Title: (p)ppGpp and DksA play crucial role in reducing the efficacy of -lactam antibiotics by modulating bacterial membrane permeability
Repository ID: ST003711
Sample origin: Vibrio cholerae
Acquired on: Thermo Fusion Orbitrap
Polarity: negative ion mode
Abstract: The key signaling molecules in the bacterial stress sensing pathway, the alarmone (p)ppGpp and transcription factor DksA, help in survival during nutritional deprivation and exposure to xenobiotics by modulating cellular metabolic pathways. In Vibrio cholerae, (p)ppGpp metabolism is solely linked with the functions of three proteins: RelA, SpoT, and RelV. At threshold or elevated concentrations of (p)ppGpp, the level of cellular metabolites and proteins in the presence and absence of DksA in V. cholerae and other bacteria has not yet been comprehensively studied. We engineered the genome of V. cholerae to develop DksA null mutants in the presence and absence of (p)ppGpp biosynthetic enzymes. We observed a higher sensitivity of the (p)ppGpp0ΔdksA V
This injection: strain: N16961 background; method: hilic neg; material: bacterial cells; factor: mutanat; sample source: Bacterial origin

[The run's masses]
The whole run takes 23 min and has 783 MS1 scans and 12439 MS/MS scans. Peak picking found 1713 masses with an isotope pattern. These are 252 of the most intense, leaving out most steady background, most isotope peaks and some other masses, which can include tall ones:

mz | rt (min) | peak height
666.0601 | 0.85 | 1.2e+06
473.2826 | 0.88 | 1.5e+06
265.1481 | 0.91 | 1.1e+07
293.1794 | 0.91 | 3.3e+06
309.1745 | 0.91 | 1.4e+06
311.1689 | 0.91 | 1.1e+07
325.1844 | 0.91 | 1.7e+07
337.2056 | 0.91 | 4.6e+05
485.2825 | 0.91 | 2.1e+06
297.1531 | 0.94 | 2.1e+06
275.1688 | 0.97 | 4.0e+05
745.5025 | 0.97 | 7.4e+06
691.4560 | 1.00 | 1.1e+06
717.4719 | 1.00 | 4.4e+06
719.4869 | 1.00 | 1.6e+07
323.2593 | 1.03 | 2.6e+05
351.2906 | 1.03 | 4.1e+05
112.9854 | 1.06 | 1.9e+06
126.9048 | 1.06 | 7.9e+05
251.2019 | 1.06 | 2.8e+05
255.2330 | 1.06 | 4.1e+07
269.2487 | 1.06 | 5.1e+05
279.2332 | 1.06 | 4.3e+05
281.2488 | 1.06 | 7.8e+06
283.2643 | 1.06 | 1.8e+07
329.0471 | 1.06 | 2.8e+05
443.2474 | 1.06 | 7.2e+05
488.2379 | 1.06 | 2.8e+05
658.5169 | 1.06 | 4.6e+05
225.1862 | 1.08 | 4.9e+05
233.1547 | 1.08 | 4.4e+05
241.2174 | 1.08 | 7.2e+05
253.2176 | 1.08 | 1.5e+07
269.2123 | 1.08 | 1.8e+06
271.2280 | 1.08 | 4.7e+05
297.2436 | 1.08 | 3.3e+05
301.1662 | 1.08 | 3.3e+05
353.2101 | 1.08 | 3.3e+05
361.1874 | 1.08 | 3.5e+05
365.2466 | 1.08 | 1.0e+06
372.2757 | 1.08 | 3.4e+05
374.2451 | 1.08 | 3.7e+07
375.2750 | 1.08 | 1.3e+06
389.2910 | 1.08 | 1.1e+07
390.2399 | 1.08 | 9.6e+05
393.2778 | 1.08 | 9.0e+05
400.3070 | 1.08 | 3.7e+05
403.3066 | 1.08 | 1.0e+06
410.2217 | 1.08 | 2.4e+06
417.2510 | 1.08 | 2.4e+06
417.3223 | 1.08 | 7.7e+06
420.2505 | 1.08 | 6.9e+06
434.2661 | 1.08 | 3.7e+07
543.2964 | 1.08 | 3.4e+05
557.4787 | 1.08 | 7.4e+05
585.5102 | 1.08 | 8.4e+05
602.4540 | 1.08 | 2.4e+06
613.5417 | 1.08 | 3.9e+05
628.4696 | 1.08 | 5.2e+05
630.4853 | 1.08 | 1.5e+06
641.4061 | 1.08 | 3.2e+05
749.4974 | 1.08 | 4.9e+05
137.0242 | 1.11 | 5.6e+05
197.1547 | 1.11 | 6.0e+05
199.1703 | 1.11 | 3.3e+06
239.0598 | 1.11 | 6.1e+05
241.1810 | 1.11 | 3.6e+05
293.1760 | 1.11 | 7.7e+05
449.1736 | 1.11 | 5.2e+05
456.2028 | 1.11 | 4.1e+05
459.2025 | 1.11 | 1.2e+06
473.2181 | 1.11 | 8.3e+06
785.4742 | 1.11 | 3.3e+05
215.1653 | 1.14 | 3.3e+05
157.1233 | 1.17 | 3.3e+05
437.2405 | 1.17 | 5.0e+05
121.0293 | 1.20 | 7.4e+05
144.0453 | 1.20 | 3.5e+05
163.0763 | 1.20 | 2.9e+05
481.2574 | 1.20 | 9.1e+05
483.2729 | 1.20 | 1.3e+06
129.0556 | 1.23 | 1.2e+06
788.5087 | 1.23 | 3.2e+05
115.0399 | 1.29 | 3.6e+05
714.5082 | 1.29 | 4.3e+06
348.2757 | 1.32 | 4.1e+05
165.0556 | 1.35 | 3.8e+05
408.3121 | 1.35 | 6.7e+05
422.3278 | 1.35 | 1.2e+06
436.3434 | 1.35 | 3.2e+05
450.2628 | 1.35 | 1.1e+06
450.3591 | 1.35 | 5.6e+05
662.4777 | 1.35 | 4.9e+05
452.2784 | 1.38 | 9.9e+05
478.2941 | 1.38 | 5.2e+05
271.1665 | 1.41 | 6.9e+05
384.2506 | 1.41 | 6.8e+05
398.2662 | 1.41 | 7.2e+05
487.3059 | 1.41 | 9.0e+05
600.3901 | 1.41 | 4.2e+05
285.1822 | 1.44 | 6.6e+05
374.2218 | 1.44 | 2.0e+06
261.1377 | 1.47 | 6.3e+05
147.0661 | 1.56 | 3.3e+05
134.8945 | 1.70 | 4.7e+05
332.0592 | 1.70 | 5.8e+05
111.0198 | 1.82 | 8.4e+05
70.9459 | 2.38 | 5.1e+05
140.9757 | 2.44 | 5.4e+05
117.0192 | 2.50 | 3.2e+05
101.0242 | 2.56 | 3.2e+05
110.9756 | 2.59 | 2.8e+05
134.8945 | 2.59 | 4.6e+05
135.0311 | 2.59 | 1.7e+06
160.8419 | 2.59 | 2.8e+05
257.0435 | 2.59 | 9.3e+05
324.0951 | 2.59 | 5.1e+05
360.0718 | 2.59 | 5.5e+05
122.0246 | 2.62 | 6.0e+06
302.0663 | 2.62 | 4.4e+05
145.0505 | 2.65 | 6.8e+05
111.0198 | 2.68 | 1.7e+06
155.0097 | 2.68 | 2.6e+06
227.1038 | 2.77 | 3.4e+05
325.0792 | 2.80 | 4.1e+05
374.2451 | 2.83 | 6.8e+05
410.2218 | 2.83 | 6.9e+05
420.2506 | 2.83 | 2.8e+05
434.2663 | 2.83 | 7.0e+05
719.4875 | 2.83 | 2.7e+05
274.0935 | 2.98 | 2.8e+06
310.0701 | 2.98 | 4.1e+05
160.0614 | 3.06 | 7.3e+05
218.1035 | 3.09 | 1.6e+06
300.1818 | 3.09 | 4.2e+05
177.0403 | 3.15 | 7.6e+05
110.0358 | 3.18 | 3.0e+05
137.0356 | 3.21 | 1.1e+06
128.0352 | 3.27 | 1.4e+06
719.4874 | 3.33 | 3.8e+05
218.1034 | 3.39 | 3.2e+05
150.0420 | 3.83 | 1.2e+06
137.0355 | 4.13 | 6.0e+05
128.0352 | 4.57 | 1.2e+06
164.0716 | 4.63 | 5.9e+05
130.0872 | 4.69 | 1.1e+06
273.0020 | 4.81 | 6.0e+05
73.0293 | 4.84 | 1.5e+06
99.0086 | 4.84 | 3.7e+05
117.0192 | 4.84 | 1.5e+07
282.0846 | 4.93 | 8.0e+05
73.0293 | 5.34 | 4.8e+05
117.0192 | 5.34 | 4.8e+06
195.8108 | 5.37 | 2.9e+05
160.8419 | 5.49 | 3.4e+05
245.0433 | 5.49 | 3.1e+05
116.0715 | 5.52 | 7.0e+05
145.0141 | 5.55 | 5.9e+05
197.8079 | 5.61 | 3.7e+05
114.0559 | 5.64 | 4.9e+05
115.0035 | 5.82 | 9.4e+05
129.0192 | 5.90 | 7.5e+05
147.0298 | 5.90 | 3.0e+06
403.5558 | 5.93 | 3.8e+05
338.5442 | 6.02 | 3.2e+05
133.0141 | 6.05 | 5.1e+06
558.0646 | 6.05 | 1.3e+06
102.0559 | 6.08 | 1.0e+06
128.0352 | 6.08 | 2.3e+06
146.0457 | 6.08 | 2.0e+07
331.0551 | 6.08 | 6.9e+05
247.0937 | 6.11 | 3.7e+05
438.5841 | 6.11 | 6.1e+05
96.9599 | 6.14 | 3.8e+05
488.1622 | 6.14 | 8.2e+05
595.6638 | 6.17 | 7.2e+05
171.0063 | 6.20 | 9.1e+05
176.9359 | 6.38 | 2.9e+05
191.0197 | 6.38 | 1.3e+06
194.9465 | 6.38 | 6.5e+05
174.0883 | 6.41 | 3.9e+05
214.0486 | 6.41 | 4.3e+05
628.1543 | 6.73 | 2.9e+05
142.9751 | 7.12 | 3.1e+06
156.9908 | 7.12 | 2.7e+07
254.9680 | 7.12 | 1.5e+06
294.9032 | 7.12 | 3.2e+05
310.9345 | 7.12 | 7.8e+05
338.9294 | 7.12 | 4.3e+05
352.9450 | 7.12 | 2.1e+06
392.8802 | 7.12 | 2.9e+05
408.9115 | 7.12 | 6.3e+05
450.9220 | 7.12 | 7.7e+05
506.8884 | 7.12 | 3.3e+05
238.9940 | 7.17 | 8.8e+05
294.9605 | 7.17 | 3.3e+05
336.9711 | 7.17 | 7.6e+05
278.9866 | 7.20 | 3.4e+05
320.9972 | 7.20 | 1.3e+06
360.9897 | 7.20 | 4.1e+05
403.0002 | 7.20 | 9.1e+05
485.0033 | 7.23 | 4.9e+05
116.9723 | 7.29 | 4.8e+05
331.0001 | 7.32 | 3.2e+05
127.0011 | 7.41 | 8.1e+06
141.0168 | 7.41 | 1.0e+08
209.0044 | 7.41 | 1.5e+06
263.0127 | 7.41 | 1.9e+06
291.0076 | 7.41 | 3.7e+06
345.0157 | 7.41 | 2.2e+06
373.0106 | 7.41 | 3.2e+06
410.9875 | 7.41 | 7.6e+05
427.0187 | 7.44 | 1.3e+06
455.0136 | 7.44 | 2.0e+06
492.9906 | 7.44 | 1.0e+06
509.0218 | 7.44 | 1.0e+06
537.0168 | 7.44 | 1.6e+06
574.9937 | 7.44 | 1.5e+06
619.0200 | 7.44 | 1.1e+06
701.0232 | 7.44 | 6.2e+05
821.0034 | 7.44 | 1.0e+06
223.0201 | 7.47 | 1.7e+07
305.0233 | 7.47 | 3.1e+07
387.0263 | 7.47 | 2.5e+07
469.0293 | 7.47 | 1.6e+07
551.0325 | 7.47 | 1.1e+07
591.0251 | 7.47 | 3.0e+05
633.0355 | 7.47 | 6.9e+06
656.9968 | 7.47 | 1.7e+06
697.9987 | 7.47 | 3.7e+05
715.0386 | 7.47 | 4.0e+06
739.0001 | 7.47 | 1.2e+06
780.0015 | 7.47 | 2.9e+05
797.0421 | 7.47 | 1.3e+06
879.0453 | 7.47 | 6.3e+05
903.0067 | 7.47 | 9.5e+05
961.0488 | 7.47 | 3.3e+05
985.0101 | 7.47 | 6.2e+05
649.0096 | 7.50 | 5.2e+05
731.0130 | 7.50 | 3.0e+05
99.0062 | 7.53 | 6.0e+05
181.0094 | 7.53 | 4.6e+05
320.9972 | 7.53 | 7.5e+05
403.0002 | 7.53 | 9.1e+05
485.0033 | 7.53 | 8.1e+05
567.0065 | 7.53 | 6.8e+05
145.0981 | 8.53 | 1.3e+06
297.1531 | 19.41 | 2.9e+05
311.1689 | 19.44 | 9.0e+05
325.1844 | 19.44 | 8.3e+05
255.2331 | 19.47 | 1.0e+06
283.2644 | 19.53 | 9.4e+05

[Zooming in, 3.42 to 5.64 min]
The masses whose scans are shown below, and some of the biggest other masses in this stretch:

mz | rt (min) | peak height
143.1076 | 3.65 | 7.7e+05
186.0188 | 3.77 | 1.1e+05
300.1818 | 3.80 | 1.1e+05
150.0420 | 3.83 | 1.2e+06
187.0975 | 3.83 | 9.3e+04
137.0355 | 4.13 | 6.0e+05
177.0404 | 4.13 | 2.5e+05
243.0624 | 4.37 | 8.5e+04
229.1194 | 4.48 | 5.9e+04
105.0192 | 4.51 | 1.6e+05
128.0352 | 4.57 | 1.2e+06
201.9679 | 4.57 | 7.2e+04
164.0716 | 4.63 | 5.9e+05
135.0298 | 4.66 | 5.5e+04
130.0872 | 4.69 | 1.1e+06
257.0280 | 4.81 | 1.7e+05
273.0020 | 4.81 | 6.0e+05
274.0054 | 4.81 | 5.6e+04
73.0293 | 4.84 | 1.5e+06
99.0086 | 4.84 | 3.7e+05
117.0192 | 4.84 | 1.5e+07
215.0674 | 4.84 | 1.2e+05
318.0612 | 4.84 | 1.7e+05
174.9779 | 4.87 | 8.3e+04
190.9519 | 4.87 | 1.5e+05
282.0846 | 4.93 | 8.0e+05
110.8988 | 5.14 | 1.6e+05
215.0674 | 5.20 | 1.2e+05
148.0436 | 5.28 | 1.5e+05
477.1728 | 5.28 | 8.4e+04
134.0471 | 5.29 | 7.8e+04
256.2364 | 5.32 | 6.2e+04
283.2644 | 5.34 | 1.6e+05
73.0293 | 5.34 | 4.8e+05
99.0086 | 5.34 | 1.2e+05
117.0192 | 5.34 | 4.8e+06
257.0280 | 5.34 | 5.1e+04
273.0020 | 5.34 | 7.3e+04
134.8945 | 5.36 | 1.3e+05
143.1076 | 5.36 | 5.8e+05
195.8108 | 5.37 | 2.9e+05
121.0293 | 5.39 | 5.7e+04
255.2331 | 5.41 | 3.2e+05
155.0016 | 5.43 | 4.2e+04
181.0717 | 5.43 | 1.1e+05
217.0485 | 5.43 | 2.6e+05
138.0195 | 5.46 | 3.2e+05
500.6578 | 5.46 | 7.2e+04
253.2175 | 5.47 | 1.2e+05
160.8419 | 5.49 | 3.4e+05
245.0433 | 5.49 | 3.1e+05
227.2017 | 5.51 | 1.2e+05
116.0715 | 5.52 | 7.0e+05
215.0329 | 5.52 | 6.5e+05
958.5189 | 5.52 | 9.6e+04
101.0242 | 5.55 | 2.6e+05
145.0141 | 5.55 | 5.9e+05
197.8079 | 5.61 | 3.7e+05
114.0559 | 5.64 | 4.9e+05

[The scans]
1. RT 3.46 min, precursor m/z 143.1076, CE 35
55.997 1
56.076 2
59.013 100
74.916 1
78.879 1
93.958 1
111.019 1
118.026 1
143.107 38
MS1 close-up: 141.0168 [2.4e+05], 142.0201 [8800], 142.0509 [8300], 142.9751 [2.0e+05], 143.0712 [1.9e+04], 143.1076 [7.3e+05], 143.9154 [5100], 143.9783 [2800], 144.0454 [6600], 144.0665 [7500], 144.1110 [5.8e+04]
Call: Likely formula C8H16O2 ([M-H]-, ion C8H15O2-). This scan alone may not settle the call. Confidence 0.76.
Fragment ions:
  59.013 C2H3O2-
  143.107 C8H15O2- (precursor)
Possible structures for C8H16O2 [M-H]- (probability):
  Hexyl acetate, CCCCCCOC(C)=O, p=0.22
  something else, p=0.78

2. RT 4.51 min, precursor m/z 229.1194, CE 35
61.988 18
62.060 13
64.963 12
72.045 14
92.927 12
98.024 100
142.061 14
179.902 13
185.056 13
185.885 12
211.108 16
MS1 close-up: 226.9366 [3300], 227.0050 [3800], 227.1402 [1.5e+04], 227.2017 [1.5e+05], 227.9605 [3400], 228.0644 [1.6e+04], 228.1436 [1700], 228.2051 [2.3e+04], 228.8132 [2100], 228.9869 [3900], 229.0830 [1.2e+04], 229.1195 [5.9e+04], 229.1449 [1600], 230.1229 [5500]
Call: Tentative composition C10H17N2O4-. Confidence 0.82.
Fragment ions:
  62.060 C2H8NO-
  72.045 C3H6NO-
  98.024 C4H4NO2-
  185.056 C7H9N2O4-
  211.108 C10H15N2O3-

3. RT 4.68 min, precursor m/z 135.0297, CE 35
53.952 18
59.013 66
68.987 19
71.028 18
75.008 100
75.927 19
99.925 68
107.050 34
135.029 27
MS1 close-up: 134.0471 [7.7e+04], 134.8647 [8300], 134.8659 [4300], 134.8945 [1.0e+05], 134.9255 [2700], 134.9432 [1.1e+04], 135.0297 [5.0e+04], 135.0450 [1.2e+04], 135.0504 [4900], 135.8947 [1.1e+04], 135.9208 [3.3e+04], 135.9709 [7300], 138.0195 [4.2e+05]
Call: Composition C4H7O5-; not identified further. The spectrum may be mixed.

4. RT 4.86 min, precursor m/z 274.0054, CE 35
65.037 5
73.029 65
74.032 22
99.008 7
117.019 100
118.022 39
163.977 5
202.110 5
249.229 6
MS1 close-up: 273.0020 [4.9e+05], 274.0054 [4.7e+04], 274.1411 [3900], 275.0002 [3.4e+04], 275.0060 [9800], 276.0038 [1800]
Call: No annotation.

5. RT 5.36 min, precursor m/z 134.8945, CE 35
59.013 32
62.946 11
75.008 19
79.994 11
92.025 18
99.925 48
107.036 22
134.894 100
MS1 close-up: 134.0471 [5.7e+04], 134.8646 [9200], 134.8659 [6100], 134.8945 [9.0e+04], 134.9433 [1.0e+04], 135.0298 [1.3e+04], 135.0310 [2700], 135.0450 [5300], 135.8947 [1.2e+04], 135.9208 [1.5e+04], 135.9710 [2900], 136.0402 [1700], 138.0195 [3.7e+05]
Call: Not annotated.

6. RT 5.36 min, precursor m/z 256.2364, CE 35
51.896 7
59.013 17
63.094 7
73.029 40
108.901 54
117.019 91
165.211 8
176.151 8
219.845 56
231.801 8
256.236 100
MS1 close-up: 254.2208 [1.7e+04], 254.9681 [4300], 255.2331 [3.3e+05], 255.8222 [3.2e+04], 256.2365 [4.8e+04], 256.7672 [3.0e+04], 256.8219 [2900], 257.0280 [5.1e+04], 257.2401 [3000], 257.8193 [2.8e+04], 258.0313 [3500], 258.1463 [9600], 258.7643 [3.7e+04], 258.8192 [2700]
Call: Tentative composition C16H31O2-. The selected precursor is its M+1 isotope peak. The spectrum may be mixed.

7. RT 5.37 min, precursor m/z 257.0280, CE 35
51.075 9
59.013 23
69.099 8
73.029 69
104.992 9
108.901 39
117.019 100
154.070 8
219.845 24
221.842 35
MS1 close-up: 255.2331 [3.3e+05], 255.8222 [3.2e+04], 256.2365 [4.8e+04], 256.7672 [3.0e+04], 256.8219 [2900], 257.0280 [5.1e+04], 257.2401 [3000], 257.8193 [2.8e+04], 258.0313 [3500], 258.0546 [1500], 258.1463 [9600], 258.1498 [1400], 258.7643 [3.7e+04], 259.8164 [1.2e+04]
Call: No annotation.

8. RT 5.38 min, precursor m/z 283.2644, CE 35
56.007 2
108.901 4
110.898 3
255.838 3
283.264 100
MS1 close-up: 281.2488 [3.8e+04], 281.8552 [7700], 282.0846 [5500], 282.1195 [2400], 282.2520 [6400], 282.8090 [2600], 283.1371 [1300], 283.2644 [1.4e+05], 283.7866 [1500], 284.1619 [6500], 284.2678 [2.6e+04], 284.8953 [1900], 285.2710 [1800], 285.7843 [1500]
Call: Tentative composition C18H35O2-.

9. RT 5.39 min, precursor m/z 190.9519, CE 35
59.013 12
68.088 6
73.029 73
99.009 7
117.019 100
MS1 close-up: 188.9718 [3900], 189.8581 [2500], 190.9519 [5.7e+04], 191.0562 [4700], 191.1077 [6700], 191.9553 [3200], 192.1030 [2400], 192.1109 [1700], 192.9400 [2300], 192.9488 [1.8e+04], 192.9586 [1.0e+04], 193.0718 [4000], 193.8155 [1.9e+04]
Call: No confident match or formula.

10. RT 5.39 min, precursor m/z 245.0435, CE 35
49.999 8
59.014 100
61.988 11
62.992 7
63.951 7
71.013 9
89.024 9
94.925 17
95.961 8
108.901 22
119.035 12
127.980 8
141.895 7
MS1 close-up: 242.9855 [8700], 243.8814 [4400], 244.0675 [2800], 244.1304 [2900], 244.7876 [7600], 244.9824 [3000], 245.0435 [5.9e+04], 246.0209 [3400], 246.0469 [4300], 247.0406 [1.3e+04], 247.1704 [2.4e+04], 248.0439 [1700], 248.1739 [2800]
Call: Composition C6H14O8P-; not identified further. This scan alone may not settle the call. Confidence 0.95.
Fragment ions:
  59.014 C2H3O2-
  71.013 C3H3O2-
  89.024 C3H5O3-
  119.035 C4H7O4-

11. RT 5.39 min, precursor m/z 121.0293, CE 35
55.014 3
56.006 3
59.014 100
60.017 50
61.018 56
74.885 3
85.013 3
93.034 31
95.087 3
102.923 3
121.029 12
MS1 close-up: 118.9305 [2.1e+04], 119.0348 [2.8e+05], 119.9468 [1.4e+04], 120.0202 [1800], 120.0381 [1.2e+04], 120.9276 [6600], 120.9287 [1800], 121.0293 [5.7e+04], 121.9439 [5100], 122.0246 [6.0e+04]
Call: Likely formula C7H6O2 ([M-H]-, ion C7H5O2-).

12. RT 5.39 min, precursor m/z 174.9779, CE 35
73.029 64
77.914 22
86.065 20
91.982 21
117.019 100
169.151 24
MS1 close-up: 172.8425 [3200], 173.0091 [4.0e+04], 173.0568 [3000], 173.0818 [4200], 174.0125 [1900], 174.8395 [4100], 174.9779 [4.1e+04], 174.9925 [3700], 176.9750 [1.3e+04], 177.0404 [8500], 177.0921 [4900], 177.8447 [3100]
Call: No annotation.

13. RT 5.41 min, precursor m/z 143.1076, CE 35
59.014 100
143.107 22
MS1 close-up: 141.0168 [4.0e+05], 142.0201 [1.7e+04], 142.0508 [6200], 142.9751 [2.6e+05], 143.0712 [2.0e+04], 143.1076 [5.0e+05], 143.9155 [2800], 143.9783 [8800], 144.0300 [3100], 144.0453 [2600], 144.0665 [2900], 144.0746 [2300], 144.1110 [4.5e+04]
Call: Likely formula C8H16O2 ([M-H]-, ion C8H15O2-). This scan alone may not settle the call. Confidence 0.85.
Fragment ions:
  59.014 C2H3O2-
  143.107 C8H15O2- (precursor)
Possible structures for C8H16O2 [M-H]- (probability):
  Hexyl acetate, CCCCCCOC(C)=O, p=0.22
  something else, p=0.78

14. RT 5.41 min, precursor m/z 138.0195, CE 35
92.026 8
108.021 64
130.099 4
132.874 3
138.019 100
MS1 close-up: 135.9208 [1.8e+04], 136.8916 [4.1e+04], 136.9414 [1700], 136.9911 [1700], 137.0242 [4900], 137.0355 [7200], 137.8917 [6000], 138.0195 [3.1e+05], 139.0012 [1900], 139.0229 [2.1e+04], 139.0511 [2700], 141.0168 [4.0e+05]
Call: Composition C6H4NO3-; not identified further.

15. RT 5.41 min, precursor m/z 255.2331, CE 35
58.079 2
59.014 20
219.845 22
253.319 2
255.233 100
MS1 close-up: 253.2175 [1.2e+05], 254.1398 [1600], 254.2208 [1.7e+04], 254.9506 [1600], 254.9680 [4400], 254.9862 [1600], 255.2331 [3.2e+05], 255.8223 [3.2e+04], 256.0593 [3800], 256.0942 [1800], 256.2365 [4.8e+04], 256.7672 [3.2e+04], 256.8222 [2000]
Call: Tentative composition C16H31O2-.

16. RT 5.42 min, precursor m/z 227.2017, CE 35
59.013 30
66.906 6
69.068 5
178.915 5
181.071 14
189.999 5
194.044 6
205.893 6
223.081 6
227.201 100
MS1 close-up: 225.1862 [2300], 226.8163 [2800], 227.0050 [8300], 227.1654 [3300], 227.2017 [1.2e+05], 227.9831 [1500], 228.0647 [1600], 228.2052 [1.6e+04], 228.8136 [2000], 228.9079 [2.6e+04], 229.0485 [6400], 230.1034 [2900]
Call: Composition C14H27O2-; not identified further.

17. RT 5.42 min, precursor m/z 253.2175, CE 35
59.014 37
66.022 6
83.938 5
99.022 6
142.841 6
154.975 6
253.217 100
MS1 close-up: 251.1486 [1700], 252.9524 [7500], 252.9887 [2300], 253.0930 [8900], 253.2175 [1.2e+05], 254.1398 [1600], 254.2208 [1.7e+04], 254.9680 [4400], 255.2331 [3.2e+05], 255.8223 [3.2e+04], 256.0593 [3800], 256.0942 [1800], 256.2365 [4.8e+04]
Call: Tentative composition C16H29O2-. Confidence 0.81.
Fragment ions:
  59.014 C2H3O2-
  253.217 C16H29O2- (precursor)
Possible structures for C16H30O2 [M-H]- (probability):
  11Z-Tetradecenyl acetate, CCC=CCCCCCCCCCCOC(C)=O, p=0.15
  something else, p=0.85

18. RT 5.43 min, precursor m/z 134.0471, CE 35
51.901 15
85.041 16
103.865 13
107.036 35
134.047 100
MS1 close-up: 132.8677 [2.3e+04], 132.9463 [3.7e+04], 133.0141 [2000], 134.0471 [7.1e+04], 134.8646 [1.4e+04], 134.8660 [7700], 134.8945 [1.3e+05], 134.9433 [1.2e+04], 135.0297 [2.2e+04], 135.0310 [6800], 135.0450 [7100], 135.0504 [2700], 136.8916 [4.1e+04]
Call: Composition C5H4N5-; not identified further. This scan alone may not settle the call.

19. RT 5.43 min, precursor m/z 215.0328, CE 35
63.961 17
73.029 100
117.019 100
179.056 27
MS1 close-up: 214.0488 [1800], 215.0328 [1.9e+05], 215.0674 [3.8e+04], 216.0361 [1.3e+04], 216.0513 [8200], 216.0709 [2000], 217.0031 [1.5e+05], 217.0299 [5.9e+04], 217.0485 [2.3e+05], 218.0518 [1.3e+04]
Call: Tentative composition C6H12ClO6-. Confidence 0.55.
Fragment ions:
  73.029 C3H5O2-
  117.019 C4H5O4-
  179.056 C6H11O6-
Possible structures for C6H12O6 [M+Cl]- (probability):
  myo-Inositol, OC1C(O)C(O)C(O)C(O)C1O, p=0.26
  something else, p=0.74

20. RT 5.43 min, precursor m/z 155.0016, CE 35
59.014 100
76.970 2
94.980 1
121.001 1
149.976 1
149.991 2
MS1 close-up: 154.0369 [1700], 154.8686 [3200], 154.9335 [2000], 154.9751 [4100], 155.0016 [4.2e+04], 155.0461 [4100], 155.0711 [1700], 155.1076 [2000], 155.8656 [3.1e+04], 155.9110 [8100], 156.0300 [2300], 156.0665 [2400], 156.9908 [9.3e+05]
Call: Tentative composition C3H7O5S-. The call may need more than this one scan. Confidence 0.75.
Fragment ions:
  59.014 C2H3O2-
Possible structures for C3H8O5S [M-H]- (probability):
  LLQ, O=S(=O)(O)CC(O)CO, p=0.45
  2,2-dihydroxypropane-1-sulfonic acid, CC(O)(O)CS(=O)(=O)O, p=0.03
  something else, p=0.52

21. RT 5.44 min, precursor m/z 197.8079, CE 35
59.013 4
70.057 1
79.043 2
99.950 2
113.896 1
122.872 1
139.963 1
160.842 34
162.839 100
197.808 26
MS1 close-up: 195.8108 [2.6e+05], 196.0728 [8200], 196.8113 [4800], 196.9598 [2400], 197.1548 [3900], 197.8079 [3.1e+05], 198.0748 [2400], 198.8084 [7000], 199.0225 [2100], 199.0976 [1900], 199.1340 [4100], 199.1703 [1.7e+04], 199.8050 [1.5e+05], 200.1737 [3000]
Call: Reads as inorganic or metal-containing ion. Confidence 0.80.

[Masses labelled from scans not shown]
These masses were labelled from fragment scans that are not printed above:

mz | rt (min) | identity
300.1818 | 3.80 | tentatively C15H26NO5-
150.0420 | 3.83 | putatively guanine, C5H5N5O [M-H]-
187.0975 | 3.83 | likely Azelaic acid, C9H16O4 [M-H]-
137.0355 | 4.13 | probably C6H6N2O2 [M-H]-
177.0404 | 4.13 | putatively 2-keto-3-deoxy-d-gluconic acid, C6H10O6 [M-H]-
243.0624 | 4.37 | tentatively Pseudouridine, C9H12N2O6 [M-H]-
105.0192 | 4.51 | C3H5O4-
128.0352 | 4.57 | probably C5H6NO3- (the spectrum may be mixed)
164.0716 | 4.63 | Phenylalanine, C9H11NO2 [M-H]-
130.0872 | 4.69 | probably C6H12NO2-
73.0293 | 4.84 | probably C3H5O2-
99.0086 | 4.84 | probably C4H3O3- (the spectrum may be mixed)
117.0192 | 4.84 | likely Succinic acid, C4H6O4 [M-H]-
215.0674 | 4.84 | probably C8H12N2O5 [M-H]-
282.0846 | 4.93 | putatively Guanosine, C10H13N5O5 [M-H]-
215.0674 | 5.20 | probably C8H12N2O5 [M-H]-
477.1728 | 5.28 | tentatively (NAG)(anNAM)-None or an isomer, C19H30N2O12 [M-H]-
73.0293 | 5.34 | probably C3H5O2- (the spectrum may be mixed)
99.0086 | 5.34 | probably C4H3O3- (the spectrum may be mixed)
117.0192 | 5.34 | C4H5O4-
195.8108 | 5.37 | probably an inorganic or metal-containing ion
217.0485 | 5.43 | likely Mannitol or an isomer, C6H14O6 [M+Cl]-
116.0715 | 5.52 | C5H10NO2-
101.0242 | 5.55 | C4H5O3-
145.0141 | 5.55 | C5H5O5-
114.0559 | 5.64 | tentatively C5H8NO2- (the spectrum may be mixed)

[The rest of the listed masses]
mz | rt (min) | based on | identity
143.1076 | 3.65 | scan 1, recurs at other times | probably C8H16O2 [M-H]- (perhaps background, or a peak's tail)
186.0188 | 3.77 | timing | probably [M+Cl]- of the molecule that gives 150.0420 (putatively guanine)
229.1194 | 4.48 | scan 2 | tentatively C10H17N2O4-
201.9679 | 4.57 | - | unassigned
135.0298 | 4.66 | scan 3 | probably C4H7O5- (the spectrum may be mixed)
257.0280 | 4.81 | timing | probably [2M+Na-2H]- of the molecule that gives 117.0192 (likely Succinic acid)
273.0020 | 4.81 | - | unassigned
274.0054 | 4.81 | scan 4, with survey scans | probably an isotope peak of 273.0020
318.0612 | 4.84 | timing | probably [M+Cl]- of the molecule that gives 282.0846 (putatively Guanosine)
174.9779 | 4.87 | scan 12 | unassigned
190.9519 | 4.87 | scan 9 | unassigned
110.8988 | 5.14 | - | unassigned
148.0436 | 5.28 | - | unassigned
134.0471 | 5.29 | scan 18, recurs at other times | probably C5H4N5- (perhaps background, or a peak's tail)
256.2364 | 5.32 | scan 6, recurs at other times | perhaps an isotope peak of C16H31O2- (perhaps background, or a peak's tail)
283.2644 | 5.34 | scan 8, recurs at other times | tentatively C18H35O2- (perhaps background, or a peak's tail)
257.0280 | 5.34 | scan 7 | unassigned
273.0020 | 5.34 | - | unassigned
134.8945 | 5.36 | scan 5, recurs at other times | unassigned (perhaps background, or a peak's tail)
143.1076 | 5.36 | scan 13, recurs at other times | probably C8H16O2 [M-H]- (perhaps background, or a peak's tail)
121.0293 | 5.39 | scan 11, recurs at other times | probably C7H6O2 [M-H]- (perhaps background, or a peak's tail)
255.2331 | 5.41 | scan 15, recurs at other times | tentatively C16H31O2- (perhaps background, or a peak's tail)
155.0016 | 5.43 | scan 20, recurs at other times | tentatively C3H7O5S- (perhaps background, or a peak's tail)
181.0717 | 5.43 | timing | probably [M-H]- of the molecule that gives 217.0485 (likely Mannitol or an isomer)
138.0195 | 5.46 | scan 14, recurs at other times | probably C6H4NO3- (perhaps background, or a peak's tail)
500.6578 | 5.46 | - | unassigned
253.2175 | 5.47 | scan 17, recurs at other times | tentatively C16H29O2- (perhaps background, or a peak's tail)
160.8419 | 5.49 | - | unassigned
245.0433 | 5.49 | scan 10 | probably C6H14O8P-
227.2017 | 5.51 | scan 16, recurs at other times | probably C14H27O2- (perhaps background, or a peak's tail)
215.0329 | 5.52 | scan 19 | tentatively C6H12ClO6-
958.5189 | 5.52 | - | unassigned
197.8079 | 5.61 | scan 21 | probably an inorganic or metal-containing ion

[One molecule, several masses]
- At 3.83 min, 2 masses probably come from one molecule, putatively guanine (C5H5N5O): 150.0420 [M-H]- and 186.0188 [M+Cl]-.
- At 4.84 min, 2 masses probably come from one molecule, likely Succinic acid (C4H6O4): 117.0192 [M-H]- and 257.0280 [2M+Na-2H]-.
- At 4.93 min, 2 masses probably come from one molecule, putatively Guanosine (C10H13N5O5): 282.0846 [M-H]- and 318.0612 [M+Cl]-.
- At 5.43 min, 2 masses probably come from one molecule, likely Mannitol or an isomer (C6H14O6): 217.0485 [M+Cl]- and 181.0717 [M-H]-.